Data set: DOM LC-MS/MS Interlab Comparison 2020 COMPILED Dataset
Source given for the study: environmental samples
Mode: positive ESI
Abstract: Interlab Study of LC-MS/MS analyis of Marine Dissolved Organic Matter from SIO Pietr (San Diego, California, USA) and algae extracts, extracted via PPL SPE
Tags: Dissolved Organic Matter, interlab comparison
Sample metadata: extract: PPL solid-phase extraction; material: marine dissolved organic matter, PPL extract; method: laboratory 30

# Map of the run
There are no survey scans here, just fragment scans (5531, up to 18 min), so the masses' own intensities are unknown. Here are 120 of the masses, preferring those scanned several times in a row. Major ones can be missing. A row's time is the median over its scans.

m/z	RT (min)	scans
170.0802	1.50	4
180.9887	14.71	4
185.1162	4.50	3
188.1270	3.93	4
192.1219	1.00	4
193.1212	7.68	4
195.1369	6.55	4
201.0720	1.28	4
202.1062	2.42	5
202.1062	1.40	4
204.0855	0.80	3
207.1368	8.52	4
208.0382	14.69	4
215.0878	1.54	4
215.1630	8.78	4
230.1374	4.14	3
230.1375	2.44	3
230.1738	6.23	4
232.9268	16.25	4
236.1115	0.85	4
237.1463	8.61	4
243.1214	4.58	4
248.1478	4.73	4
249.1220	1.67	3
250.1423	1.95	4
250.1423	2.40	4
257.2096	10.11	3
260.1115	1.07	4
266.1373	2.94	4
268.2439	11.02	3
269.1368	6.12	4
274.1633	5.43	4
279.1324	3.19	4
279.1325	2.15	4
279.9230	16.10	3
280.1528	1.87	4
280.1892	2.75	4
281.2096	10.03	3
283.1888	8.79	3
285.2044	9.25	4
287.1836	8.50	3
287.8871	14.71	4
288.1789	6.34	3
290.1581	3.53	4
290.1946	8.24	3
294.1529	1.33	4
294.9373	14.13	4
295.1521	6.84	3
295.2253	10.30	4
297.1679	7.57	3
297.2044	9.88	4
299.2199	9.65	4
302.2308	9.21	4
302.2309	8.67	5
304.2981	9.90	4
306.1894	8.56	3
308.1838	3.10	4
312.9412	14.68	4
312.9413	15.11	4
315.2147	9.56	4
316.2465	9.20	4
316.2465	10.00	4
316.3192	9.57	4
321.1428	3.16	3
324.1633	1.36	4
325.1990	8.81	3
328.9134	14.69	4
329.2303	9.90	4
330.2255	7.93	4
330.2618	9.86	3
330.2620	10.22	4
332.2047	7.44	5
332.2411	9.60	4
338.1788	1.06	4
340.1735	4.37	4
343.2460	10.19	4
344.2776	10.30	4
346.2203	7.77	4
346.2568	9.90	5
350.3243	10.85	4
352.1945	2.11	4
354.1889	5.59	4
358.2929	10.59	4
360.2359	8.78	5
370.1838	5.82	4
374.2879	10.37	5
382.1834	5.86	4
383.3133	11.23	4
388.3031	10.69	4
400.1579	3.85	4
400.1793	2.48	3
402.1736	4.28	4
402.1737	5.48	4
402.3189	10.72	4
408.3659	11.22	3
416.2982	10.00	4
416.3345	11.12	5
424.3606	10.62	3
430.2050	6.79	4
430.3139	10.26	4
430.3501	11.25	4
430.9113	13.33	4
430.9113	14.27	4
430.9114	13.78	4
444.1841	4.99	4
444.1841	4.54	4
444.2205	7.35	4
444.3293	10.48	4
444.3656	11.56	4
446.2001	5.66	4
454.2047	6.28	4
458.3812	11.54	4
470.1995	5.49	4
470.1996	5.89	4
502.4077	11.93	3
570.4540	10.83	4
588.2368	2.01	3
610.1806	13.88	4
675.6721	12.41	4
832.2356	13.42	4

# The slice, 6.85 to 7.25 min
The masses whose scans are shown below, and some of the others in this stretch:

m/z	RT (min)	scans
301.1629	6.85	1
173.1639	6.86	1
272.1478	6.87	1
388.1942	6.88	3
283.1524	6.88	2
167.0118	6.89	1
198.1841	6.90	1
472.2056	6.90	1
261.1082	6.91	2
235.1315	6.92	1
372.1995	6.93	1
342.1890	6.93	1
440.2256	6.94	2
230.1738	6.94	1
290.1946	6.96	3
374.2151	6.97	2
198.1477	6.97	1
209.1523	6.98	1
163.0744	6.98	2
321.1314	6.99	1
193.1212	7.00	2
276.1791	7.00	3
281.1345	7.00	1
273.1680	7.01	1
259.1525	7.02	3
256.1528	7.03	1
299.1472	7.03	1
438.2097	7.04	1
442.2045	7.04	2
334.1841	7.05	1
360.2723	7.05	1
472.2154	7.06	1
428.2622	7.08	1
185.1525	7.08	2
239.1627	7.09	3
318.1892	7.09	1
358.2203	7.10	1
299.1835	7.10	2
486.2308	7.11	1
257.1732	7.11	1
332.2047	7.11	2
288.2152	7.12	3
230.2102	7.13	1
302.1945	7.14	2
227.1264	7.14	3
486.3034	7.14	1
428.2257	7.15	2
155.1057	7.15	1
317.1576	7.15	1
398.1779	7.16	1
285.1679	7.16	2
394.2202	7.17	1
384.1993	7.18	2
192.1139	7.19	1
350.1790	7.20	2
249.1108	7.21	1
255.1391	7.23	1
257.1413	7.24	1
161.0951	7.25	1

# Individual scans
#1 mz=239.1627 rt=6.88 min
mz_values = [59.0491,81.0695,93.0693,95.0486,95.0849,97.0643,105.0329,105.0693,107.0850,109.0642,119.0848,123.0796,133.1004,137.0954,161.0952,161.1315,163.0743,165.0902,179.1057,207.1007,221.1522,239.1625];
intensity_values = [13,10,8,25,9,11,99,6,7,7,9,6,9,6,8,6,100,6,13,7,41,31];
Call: C14H23O3+; most likely C14H22O3 as [M+H]+. No structure assigned.
Assigned peaks:
- 59.0491 = C3H7O+
- 81.0695 = C6H9+
- 93.0693 = C7H9+
- 95.0486 = C6H7O+
- 95.0849 = C7H11+
- 97.0643 = C6H9O+
- 105.0329 = C7H5O+
- 105.0693 = C8H9+
- 107.0850 = C8H11+
- 109.0642 = C7H9O+
- 119.0848 = C9H11+
- 123.0796 = C8H11O+
- 133.1004 = C10H13+
- 137.0954 = C9H13O+
- 161.0952 = C11H13O+
- 161.1315 = C12H17+
- 165.0902 = C10H13O2+
- 179.1057 = C11H15O2+
- 221.1522 = C14H21O2+
- 239.1625 = C14H23O3+ precursor

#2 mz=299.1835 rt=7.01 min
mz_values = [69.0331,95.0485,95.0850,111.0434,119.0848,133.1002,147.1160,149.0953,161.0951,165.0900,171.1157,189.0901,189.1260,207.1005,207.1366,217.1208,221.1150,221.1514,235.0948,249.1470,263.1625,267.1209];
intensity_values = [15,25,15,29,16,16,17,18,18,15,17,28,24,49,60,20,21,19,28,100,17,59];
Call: C16H27O5+; most likely C16H26O5 as [M+H]+. No structure assigned.
Assigned peaks:
- 69.0331 = C4H5O+
- 95.0485 = C6H7O+
- 95.0850 = C7H11+
- 111.0434 = C6H7O2+
- 119.0848 = C9H11+
- 133.1002 = C10H13+
- 147.1160 = C11H15+
- 149.0953 = C10H13O+
- 161.0951 = C11H13O+
- 165.0900 = C10H13O2+
- 171.1157 = C13H15+
- 189.1260 = C13H17O+
- 207.1366 = C13H19O2+
- 217.1208 = C14H17O2+
- 221.1150 = C13H17O3+
- 221.1514 = C14H21O2+
- 249.1470 = C15H21O3+
- 263.1625 = C16H23O3+

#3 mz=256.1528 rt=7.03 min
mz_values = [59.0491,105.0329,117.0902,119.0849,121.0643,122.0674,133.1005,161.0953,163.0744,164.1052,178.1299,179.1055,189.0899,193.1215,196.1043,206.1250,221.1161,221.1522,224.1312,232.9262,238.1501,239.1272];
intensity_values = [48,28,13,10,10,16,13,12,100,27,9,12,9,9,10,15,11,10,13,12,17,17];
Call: The ion is C13H22NO4+. Likely class: Benzene and substituted derivatives.
Assigned peaks:
- 59.0491 = C3H7O+
- 105.0329 = C7H5O+
- 117.0902 = C6H13O2+
- 119.0849 = C9H11+
- 121.0643 = C8H9O+
- 133.1005 = C10H13+
- 161.0953 = C11H13O+
- 163.0744 = C10H11O2+
- 164.1052 = C10H14NO+
- 179.1055 = C11H15O2+
- 189.0899 = C12H13O2+
- 193.1215 = C12H17O2+
- 221.1161 = C13H17O3+
- 239.1272 = C13H19O4+

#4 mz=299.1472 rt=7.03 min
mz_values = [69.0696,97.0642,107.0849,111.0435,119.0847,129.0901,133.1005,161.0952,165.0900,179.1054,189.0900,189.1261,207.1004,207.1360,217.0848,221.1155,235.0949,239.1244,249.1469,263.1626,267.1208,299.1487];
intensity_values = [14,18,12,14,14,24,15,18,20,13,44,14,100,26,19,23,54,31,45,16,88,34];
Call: C15H23O6+; most likely C15H22O6 as [M+H]+. No structure assigned.
Assigned peaks:
- 69.0696 = C5H9+
- 97.0642 = C6H9O+
- 107.0849 = C8H11+
- 111.0435 = C6H7O2+
- 119.0847 = C9H11+
- 129.0901 = C7H13O2+
- 133.1005 = C10H13+
- 161.0952 = C11H13O+
- 165.0900 = C10H13O2+
- 179.1054 = C11H15O2+
- 189.0900 = C12H13O2+
- 189.1261 = C13H17O+
- 207.1004 = C12H15O3+
- 207.1360 = C13H19O2+
- 217.0848 = C13H13O3+
- 221.1155 = C13H17O3+
- 235.0949 = C13H15O4+
- 267.1208 = C14H19O5+
- 299.1487 = C15H23O6+ precursor

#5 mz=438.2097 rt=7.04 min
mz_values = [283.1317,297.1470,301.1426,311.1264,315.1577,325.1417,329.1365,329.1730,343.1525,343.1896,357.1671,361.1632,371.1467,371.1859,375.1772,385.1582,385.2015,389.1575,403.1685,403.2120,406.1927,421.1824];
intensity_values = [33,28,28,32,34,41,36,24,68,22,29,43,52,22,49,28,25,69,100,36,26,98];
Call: C22H32NO8+; most likely C22H28O8 as [M+NH4]+. No structure assigned. Likely class: Prenol lipids.
Assigned peaks:
- 297.1470 = C19H21O3+
- 311.1264 = C19H19O4+
- 315.1577 = C19H23O4+
- 325.1417 = C20H21O4+
- 329.1365 = C19H21O5+
- 329.1730 = C20H25O4+
- 343.1525 = C20H23O5+
- 357.1671 = C21H25O5+
- 361.1632 = C20H25O6+
- 371.1467 = C21H23O6+
- 375.1772 = C21H27O6+
- 389.1575 = C21H25O7+
- 421.1824 = C22H29O8+

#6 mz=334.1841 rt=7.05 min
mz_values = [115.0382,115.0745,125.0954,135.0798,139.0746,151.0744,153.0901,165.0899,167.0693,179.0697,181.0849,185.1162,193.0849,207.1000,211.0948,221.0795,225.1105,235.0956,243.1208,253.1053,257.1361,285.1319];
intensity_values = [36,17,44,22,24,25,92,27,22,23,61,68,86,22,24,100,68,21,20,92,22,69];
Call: C15H28NO7+; most likely C15H24O7 as [M+NH4]+. No structure assigned.
Assigned peaks:
- 115.0382 = C5H7O3+
- 115.0745 = C6H11O2+
- 125.0954 = C8H13O+
- 135.0798 = C9H11O+
- 139.0746 = C8H11O2+
- 151.0744 = C9H11O2+
- 153.0901 = C9H13O2+
- 165.0899 = C10H13O2+
- 167.0693 = C9H11O3+
- 179.0697 = C10H11O3+
- 181.0849 = C10H13O3+
- 185.1162 = C10H17O3+
- 207.1000 = C12H15O3+
- 221.0795 = C12H13O4+
- 225.1105 = C12H17O4+
- 235.0956 = C13H15O4+
- 243.1208 = C12H19O5+
- 253.1053 = C13H17O5+
- 257.1361 = C13H21O5+
- 285.1319 = C14H21O6+

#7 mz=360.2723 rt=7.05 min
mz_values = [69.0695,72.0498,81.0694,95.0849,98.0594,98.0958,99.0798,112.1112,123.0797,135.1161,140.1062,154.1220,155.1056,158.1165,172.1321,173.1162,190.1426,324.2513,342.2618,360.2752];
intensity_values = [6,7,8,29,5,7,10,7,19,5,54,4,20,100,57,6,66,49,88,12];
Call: C19H38NO5+; most likely C19H37NO5 as [M+H]+. No structure assigned.
Assigned peaks:
- 69.0695 = C5H9+
- 81.0694 = C6H9+
- 95.0849 = C7H11+
- 98.0594 = C5H8NO+
- 98.0958 = C6H12N+
- 99.0798 = C6H11O+
- 112.1112 = C7H14N+
- 123.0797 = C8H11O+
- 135.1161 = C10H15+
- 140.1062 = C8H14NO+
- 154.1220 = C9H16NO+
- 155.1056 = C9H15O2+
- 158.1165 = C8H16NO2+
- 172.1321 = C9H18NO2+
- 173.1162 = C9H17O3+
- 190.1426 = C9H20NO3+
- 324.2513 = C19H34NO3+
- 342.2618 = C19H36NO4+
- 360.2752 = C19H38NO5+ precursor

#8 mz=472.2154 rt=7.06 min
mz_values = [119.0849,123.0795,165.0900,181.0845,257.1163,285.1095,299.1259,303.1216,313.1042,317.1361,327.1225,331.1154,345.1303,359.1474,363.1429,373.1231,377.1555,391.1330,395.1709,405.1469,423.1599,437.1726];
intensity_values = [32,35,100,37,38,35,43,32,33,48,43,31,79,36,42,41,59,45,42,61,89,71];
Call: Ion formula probably C22H34NO10+.

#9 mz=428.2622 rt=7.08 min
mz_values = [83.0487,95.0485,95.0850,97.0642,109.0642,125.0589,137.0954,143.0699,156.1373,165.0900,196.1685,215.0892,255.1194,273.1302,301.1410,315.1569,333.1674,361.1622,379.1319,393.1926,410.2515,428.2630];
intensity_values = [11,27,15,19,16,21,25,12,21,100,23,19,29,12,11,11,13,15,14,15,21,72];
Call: Ion formula probably C22H38NO7+.
Assigned peaks:
- 83.0487 = C5H7O+
- 95.0485 = C6H7O+
- 95.0850 = C7H11+
- 97.0642 = C6H9O+
- 109.0642 = C7H9O+
- 125.0589 = C7H9O2+
- 137.0954 = C9H13O+
- 143.0699 = C7H11O3+
- 156.1373 = C9H18NO+
- 165.0900 = C10H13O2+
- 196.1685 = C12H22NO+
- 215.0892 = C10H15O5+
- 315.1569 = C19H23O4+
- 333.1674 = C19H25O5+
- 410.2515 = C22H36NO6+
- 428.2630 = C22H38NO7+ precursor

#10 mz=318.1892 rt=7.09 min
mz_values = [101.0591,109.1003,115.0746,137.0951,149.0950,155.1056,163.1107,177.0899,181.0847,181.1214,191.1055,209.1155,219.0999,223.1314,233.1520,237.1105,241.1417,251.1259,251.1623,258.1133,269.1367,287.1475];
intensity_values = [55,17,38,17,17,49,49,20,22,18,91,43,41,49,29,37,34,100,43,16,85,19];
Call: C15H28NO6+; most likely C15H24O6 as [M+NH4]+. No structure assigned.
Assigned peaks:
- 101.0591 = C5H9O2+
- 109.1003 = C8H13+
- 115.0746 = C6H11O2+
- 137.0951 = C9H13O+
- 149.0950 = C10H13O+
- 155.1056 = C9H15O2+
- 163.1107 = C11H15O+
- 181.1214 = C11H17O2+
- 191.1055 = C12H15O2+
- 209.1155 = C12H17O3+
- 219.0999 = C13H15O3+
- 223.1314 = C13H19O3+
- 237.1105 = C13H17O4+
- 241.1417 = C13H21O4+
- 251.1259 = C14H19O4+
- 269.1367 = C14H21O5+
- 287.1475 = C14H23O6+

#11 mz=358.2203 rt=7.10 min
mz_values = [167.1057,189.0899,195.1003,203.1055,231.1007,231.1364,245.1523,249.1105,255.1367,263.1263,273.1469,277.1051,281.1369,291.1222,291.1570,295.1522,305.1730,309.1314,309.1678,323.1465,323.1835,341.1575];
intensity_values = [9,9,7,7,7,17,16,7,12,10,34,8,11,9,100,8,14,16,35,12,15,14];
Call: C18H32NO6+; most likely C18H28O6 as [M+NH4]+. No structure assigned.
Assigned peaks:
- 167.1057 = C10H15O2+
- 189.0899 = C12H13O2+
- 195.1003 = C11H15O3+
- 231.1364 = C15H19O2+
- 245.1523 = C16H21O2+
- 255.1367 = C17H19O2+
- 263.1263 = C15H19O4+
- 273.1469 = C17H21O3+
- 281.1369 = C15H21O5+
- 291.1570 = C17H23O4+
- 295.1522 = C16H23O5+
- 305.1730 = C18H25O4+
- 309.1678 = C17H25O5+
- 323.1835 = C18H27O5+

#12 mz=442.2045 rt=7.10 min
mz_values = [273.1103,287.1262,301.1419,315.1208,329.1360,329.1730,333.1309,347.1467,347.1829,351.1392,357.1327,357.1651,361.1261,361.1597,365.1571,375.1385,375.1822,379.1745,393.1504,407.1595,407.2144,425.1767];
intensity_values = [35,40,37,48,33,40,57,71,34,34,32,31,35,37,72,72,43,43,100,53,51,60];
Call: C21H32NO9+; most likely C21H28O9 as [M+NH4]+. No structure assigned.
Assigned peaks:
- 301.1419 = C18H21O4+
- 315.1208 = C18H19O5+
- 329.1360 = C19H21O5+
- 329.1730 = C20H25O4+
- 333.1309 = C18H21O6+
- 347.1467 = C19H23O6+
- 347.1829 = C20H27O5+
- 361.1261 = C19H21O7+
- 365.1571 = C19H25O7+

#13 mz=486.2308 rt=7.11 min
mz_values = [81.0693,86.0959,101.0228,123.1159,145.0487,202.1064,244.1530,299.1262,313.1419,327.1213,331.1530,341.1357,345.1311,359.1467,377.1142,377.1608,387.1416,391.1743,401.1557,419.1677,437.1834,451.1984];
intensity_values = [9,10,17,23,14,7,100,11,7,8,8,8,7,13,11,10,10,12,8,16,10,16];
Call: Ion formula probably C23H36NO10+.
Assigned peaks:
- 81.0693 = C6H9+
- 101.0228 = C4H5O3+
- 123.1159 = C9H15+
- 145.0487 = C6H9O4+
- 202.1064 = C9H16NO4+
- 244.1530 = C12H22NO4+
- 341.1357 = C20H21O5+
- 359.1467 = C20H23O6+
- 387.1416 = C21H23O7+
- 419.1677 = C22H27O8+

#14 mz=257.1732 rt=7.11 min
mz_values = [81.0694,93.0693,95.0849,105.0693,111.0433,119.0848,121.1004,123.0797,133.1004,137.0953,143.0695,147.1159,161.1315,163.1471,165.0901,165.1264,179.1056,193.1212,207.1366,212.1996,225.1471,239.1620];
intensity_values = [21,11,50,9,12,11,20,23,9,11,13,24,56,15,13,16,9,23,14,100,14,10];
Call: C14H25O4+; most likely C14H24O4 as [M+H]+. No structure assigned.
Assigned peaks:
- 81.0694 = C6H9+
- 93.0693 = C7H9+
- 95.0849 = C7H11+
- 105.0693 = C8H9+
- 111.0433 = C6H7O2+
- 119.0848 = C9H11+
- 121.1004 = C9H13+
- 123.0797 = C8H11O+
- 133.1004 = C10H13+
- 137.0953 = C9H13O+
- 143.0695 = C7H11O3+
- 147.1159 = C11H15+
- 161.1315 = C12H17+
- 163.1471 = C12H19+
- 165.1264 = C11H17O+
- 179.1056 = C11H15O2+
- 193.1212 = C12H17O2+
- 207.1366 = C13H19O2+
- 225.1471 = C13H21O3+
- 239.1620 = C14H23O3+

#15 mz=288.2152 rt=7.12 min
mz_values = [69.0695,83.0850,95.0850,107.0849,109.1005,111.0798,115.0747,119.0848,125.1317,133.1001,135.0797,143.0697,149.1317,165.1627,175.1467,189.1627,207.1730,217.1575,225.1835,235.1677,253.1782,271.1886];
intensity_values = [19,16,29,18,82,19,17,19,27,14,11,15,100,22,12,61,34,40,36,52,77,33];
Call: C15H30NO4+; most likely C15H26O4 as [M+NH4]+. No structure assigned.
Assigned peaks:
- 69.0695 = C5H9+
- 83.0850 = C6H11+
- 95.0850 = C7H11+
- 107.0849 = C8H11+
- 109.1005 = C8H13+
- 111.0798 = C7H11O+
- 115.0747 = C6H11O2+
- 119.0848 = C9H11+
- 125.1317 = C9H17+
- 133.1001 = C10H13+
- 135.0797 = C9H11O+
- 143.0697 = C7H11O3+
- 149.1317 = C11H17+
- 165.1627 = C12H21+
- 175.1467 = C13H19+
- 189.1627 = C14H21+
- 207.1730 = C14H23O+
- 217.1575 = C15H21O+
- 225.1835 = C14H25O2+
- 235.1677 = C15H23O2+
- 253.1782 = C15H25O3+
- 271.1886 = C15H27O4+

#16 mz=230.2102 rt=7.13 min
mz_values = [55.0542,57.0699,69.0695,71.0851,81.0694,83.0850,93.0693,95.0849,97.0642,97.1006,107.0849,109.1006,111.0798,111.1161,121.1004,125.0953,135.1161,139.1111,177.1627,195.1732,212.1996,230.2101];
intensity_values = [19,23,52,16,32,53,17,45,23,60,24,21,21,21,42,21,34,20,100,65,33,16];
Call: The ion is C13H28NO2+. Likely class: Fatty Acyls.
Assigned peaks:
- 55.0542 = C4H7+
- 57.0699 = C4H9+
- 69.0695 = C5H9+
- 71.0851 = C5H11+
- 81.0694 = C6H9+
- 83.0850 = C6H11+
- 93.0693 = C7H9+
- 95.0849 = C7H11+
- 97.0642 = C6H9O+
- 97.1006 = C7H13+
- 107.0849 = C8H11+
- 109.1006 = C8H13+
- 111.0798 = C7H11O+
- 111.1161 = C8H15+
- 121.1004 = C9H13+
- 125.0953 = C8H13O+
- 135.1161 = C10H15+
- 177.1627 = C13H21+
- 195.1732 = C13H23O+
- 212.1996 = C13H26NO+
- 230.2101 = C13H28NO2+ precursor

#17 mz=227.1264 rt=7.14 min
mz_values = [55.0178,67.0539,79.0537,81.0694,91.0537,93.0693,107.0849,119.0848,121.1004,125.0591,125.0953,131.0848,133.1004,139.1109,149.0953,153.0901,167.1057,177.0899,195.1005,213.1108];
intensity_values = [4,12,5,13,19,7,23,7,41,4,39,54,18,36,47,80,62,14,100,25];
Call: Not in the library, but it fragments like Methyl jasmonate (CCC=CCC1C(=O)CCC1CC(=O)OC) offset by +1.9793 = +O -CH2. So [M+H]+ of C12H18O4. The scaffold is a hypothesis.
Assigned peaks:
- 67.0539 = C5H7+
- 79.0537 = C6H7+
- 81.0694 = C6H9+
- 91.0537 = C7H7+
- 93.0693 = C7H9+
- 107.0849 = C8H11+
- 119.0848 = C9H11+
- 121.1004 = C9H13+
- 125.0591 = C7H9O2+
- 125.0953 = C8H13O+
- 131.0848 = C10H11+
- 133.1004 = C10H13+
- 149.0953 = C10H13O+
- 153.0901 = C9H13O2+
- 167.1057 = C10H15O2+
- 177.0899 = C11H13O2+
- 195.1005 = C11H15O3+

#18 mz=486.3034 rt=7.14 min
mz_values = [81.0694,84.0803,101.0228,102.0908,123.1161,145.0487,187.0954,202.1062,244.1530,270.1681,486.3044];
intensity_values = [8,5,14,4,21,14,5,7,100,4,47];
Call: Ion formula probably C25H44NO8+.
Assigned peaks:
- 81.0694 = C6H9+
- 84.0803 = C5H10N+
- 101.0228 = C4H5O3+
- 102.0908 = C5H12NO+
- 123.1161 = C9H15+
- 145.0487 = C6H9O4+
- 187.0954 = C9H15O4+
- 202.1062 = C9H16NO4+
- 244.1530 = C12H22NO4+
- 270.1681 = C14H24NO4+
- 486.3044 = C25H44NO8+ precursor
Structure candidates for C25H43NO8 [M+H]+, most likely first:
- 11% CC(C)OC(=O)CCC(=O)OCCN1C(C)(C)CC(OC(=O)CCC(=O)OC(C)C)CC1(C)C (in silico)
- 89% not listed

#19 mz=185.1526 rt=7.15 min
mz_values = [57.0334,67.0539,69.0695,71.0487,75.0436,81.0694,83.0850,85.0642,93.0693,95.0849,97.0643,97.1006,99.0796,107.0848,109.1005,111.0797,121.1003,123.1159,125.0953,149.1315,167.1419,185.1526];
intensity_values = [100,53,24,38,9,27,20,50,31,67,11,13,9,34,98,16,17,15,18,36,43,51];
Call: C11H21O2+; most likely C11H20O2 as [M+H]+. No structure assigned.
Assigned peaks:
- 57.0334 = C3H5O+
- 67.0539 = C5H7+
- 69.0695 = C5H9+
- 71.0487 = C4H7O+
- 75.0436 = C3H7O2+
- 81.0694 = C6H9+
- 83.0850 = C6H11+
- 85.0642 = C5H9O+
- 93.0693 = C7H9+
- 95.0849 = C7H11+
- 97.0643 = C6H9O+
- 97.1006 = C7H13+
- 99.0796 = C6H11O+
- 107.0848 = C8H11+
- 109.1005 = C8H13+
- 111.0797 = C7H11O+
- 121.1003 = C9H13+
- 123.1159 = C9H15+
- 125.0953 = C8H13O+
- 149.1315 = C11H17+
- 167.1419 = C11H19O+
- 185.1526 = C11H21O2+ precursor

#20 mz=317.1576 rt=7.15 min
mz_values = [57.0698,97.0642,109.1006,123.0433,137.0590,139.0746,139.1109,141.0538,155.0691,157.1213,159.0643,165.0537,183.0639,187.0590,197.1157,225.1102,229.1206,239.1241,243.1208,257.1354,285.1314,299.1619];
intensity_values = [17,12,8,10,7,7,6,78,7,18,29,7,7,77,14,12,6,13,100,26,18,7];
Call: C15H25O7+; most likely C15H24O7 as [M+H]+. No structure assigned.
Assigned peaks:
- 57.0698 = C4H9+
- 97.0642 = C6H9O+
- 109.1006 = C8H13+
- 123.0433 = C7H7O2+
- 137.0590 = C8H9O2+
- 139.0746 = C8H11O2+
- 139.1109 = C9H15O+
- 141.0538 = C7H9O3+
- 155.0691 = C8H11O3+
- 157.1213 = C9H17O2+
- 159.0643 = C7H11O4+
- 165.0537 = C9H9O3+
- 183.0639 = C9H11O4+
- 187.0590 = C8H11O5+
- 197.1157 = C11H17O3+
- 225.1102 = C12H17O4+
- 243.1208 = C12H19O5+
- 285.1314 = C14H21O6+

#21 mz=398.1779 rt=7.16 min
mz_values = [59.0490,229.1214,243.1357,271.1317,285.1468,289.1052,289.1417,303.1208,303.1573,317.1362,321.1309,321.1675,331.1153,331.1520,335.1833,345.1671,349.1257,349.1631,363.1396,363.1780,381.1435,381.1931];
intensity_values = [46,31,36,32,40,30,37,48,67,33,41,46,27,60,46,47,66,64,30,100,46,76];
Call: C19H28NO8+; most likely C19H24O8 as [M+NH4]+. No structure assigned.
Assigned peaks:
- 59.0490 = C3H7O+
- 229.1214 = C15H17O2+
- 243.1357 = C16H19O2+
- 271.1317 = C17H19O3+
- 285.1468 = C18H21O3+
- 289.1052 = C16H17O5+
- 289.1417 = C17H21O4+
- 303.1208 = C17H19O5+
- 303.1573 = C18H23O4+
- 317.1362 = C18H21O5+
- 321.1309 = C17H21O6+
- 321.1675 = C18H25O5+
- 331.1153 = C18H19O6+
- 349.1257 = C18H21O7+

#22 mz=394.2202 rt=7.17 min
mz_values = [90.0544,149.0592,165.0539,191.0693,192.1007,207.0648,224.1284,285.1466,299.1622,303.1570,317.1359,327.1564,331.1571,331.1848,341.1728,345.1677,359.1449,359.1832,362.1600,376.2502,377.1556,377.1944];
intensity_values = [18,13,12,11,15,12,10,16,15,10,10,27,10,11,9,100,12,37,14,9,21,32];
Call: C21H32NO6+; most likely C21H28O6 as [M+NH4]+. No structure assigned.
Assigned peaks:
- 149.0592 = C9H9O2+
- 165.0539 = C9H9O3+
- 191.0693 = C11H11O3+
- 192.1007 = C11H14NO2+
- 207.0648 = C11H11O4+
- 285.1466 = C18H21O3+
- 299.1622 = C19H23O3+
- 303.1570 = C18H23O4+
- 317.1359 = C18H21O5+
- 327.1564 = C20H23O4+
- 341.1728 = C21H25O4+
- 345.1677 = C20H25O5+
- 359.1832 = C21H27O5+
- 377.1944 = C21H29O6+

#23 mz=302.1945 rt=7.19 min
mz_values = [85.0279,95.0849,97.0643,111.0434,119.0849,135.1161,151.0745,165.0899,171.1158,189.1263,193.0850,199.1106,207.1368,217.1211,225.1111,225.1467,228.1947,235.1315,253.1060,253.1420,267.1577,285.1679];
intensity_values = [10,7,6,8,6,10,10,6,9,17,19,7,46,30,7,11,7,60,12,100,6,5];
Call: C15H28NO5+; most likely C15H24O5 as [M+NH4]+. No structure assigned.
Assigned peaks:
- 85.0279 = C4H5O2+
- 95.0849 = C7H11+
- 97.0643 = C6H9O+
- 111.0434 = C6H7O2+
- 119.0849 = C9H11+
- 135.1161 = C10H15+
- 151.0745 = C9H11O2+
- 165.0899 = C10H13O2+
- 171.1158 = C13H15+
- 189.1263 = C13H17O+
- 199.1106 = C14H15O+
- 207.1368 = C13H19O2+
- 217.1211 = C14H17O2+
- 225.1111 = C12H17O4+
- 225.1467 = C13H21O3+
- 228.1947 = C13H26NO2+
- 235.1315 = C14H19O3+
- 253.1420 = C14H21O4+
- 267.1577 = C15H23O4+
- 285.1679 = C15H25O5+

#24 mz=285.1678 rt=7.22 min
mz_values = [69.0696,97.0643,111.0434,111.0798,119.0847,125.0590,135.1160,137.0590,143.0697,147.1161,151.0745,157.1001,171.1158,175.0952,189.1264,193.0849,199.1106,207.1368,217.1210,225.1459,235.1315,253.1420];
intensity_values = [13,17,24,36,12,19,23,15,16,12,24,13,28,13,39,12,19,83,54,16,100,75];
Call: A weak lead: FA 14:3;O3 methyl ester, C15H24O5, [M+H]+.
Assigned peaks:
- 69.0696 = C5H9+
- 97.0643 = C6H9O+
- 111.0434 = C6H7O2+
- 111.0798 = C7H11O+
- 119.0847 = C9H11+
- 125.0590 = C7H9O2+
- 135.1160 = C10H15+
- 137.0590 = C8H9O2+
- 143.0697 = C7H11O3+
- 147.1161 = C11H15+
- 151.0745 = C9H11O2+
- 157.1001 = C12H13+
- 171.1158 = C13H15+
- 175.0952 = C8H15O4+
- 189.1264 = C13H17O+
- 199.1106 = C14H15O+
- 207.1368 = C13H19O2+
- 217.1210 = C14H17O2+
- 235.1315 = C14H19O3+
- 253.1420 = C14H21O4+

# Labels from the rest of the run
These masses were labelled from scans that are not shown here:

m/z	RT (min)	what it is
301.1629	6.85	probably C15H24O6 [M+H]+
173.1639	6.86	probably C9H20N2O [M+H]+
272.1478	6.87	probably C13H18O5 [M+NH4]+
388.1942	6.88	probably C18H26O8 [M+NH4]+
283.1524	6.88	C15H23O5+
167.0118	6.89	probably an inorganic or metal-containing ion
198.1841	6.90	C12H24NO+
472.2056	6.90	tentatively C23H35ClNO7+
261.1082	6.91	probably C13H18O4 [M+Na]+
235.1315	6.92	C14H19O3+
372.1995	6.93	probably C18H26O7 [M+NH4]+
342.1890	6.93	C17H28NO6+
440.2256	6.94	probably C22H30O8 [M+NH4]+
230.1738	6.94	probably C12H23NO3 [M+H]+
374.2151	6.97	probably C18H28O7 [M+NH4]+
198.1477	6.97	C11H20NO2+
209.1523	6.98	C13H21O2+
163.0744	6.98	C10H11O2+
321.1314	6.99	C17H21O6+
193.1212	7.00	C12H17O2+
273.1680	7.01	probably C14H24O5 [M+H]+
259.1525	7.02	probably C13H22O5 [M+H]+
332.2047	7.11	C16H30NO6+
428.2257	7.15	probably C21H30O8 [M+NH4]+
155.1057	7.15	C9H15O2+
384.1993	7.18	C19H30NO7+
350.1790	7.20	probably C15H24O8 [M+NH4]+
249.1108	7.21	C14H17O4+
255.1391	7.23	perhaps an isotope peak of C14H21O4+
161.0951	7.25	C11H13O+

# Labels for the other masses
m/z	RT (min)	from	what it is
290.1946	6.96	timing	probably [M+NH4]+ of the molecule that gives 273.1680 (C14H24O5)
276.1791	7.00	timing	probably [M+NH4]+ of the molecule that gives 259.1525 (C13H22O5)
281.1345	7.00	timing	probably [M+Na]+ of the molecule that gives 259.1525 (C13H22O5)
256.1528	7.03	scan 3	C13H22NO4+
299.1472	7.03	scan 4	probably C15H22O6 [M+H]+
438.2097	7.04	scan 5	probably C22H28O8 [M+NH4]+
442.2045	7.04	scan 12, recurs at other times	probably C21H28O9 [M+NH4]+ (perhaps background, or a peak's tail)
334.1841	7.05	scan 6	probably C15H24O7 [M+NH4]+
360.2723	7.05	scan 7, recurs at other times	probably C19H37NO5 [M+H]+ (perhaps background, or a peak's tail)
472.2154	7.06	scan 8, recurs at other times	tentatively C22H34NO10+ (perhaps background, or a peak's tail)
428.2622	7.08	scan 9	tentatively C22H38NO7+
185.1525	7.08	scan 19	probably C11H20O2 [M+H]+
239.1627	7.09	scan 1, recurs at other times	probably C14H22O3 [M+H]+ (perhaps background, or a peak's tail)
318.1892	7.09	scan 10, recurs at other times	probably C15H24O6 [M+NH4]+ (perhaps background, or a peak's tail)
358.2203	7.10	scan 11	probably C18H28O6 [M+NH4]+
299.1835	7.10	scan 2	probably C16H26O5 [M+H]+
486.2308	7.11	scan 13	tentatively C23H36NO10+
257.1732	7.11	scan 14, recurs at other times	probably C14H24O4 [M+H]+ (perhaps background, or a peak's tail)
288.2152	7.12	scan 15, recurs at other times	probably C15H26O4 [M+NH4]+ (perhaps background, or a peak's tail)
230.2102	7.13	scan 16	C13H28NO2+
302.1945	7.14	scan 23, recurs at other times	probably C15H24O5 [M+NH4]+ (perhaps background, or a peak's tail)
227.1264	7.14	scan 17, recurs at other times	probably C12H18O4 [M+H]+ (perhaps background, or a peak's tail)
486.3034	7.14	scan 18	tentatively C25H44NO8+
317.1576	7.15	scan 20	probably C15H24O7 [M+H]+
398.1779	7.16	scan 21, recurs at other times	probably C19H24O8 [M+NH4]+ (perhaps background, or a peak's tail)
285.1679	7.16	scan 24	tentatively FA 14:3;O3 methyl ester, C15H24O5 [M+H]+
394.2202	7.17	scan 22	probably C21H28O6 [M+NH4]+
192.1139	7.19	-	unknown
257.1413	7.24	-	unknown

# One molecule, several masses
- At 7.01 min, 2 masses probably come from one molecule, C14H24O5: 273.1680 [M+H]+ and 290.1946 [M+NH4]+.
- At 7.02 min, 3 masses probably come from one molecule, C13H22O5: 259.1525 [M+H]+, 281.1345 [M+Na]+ and 276.1791 [M+NH4]+.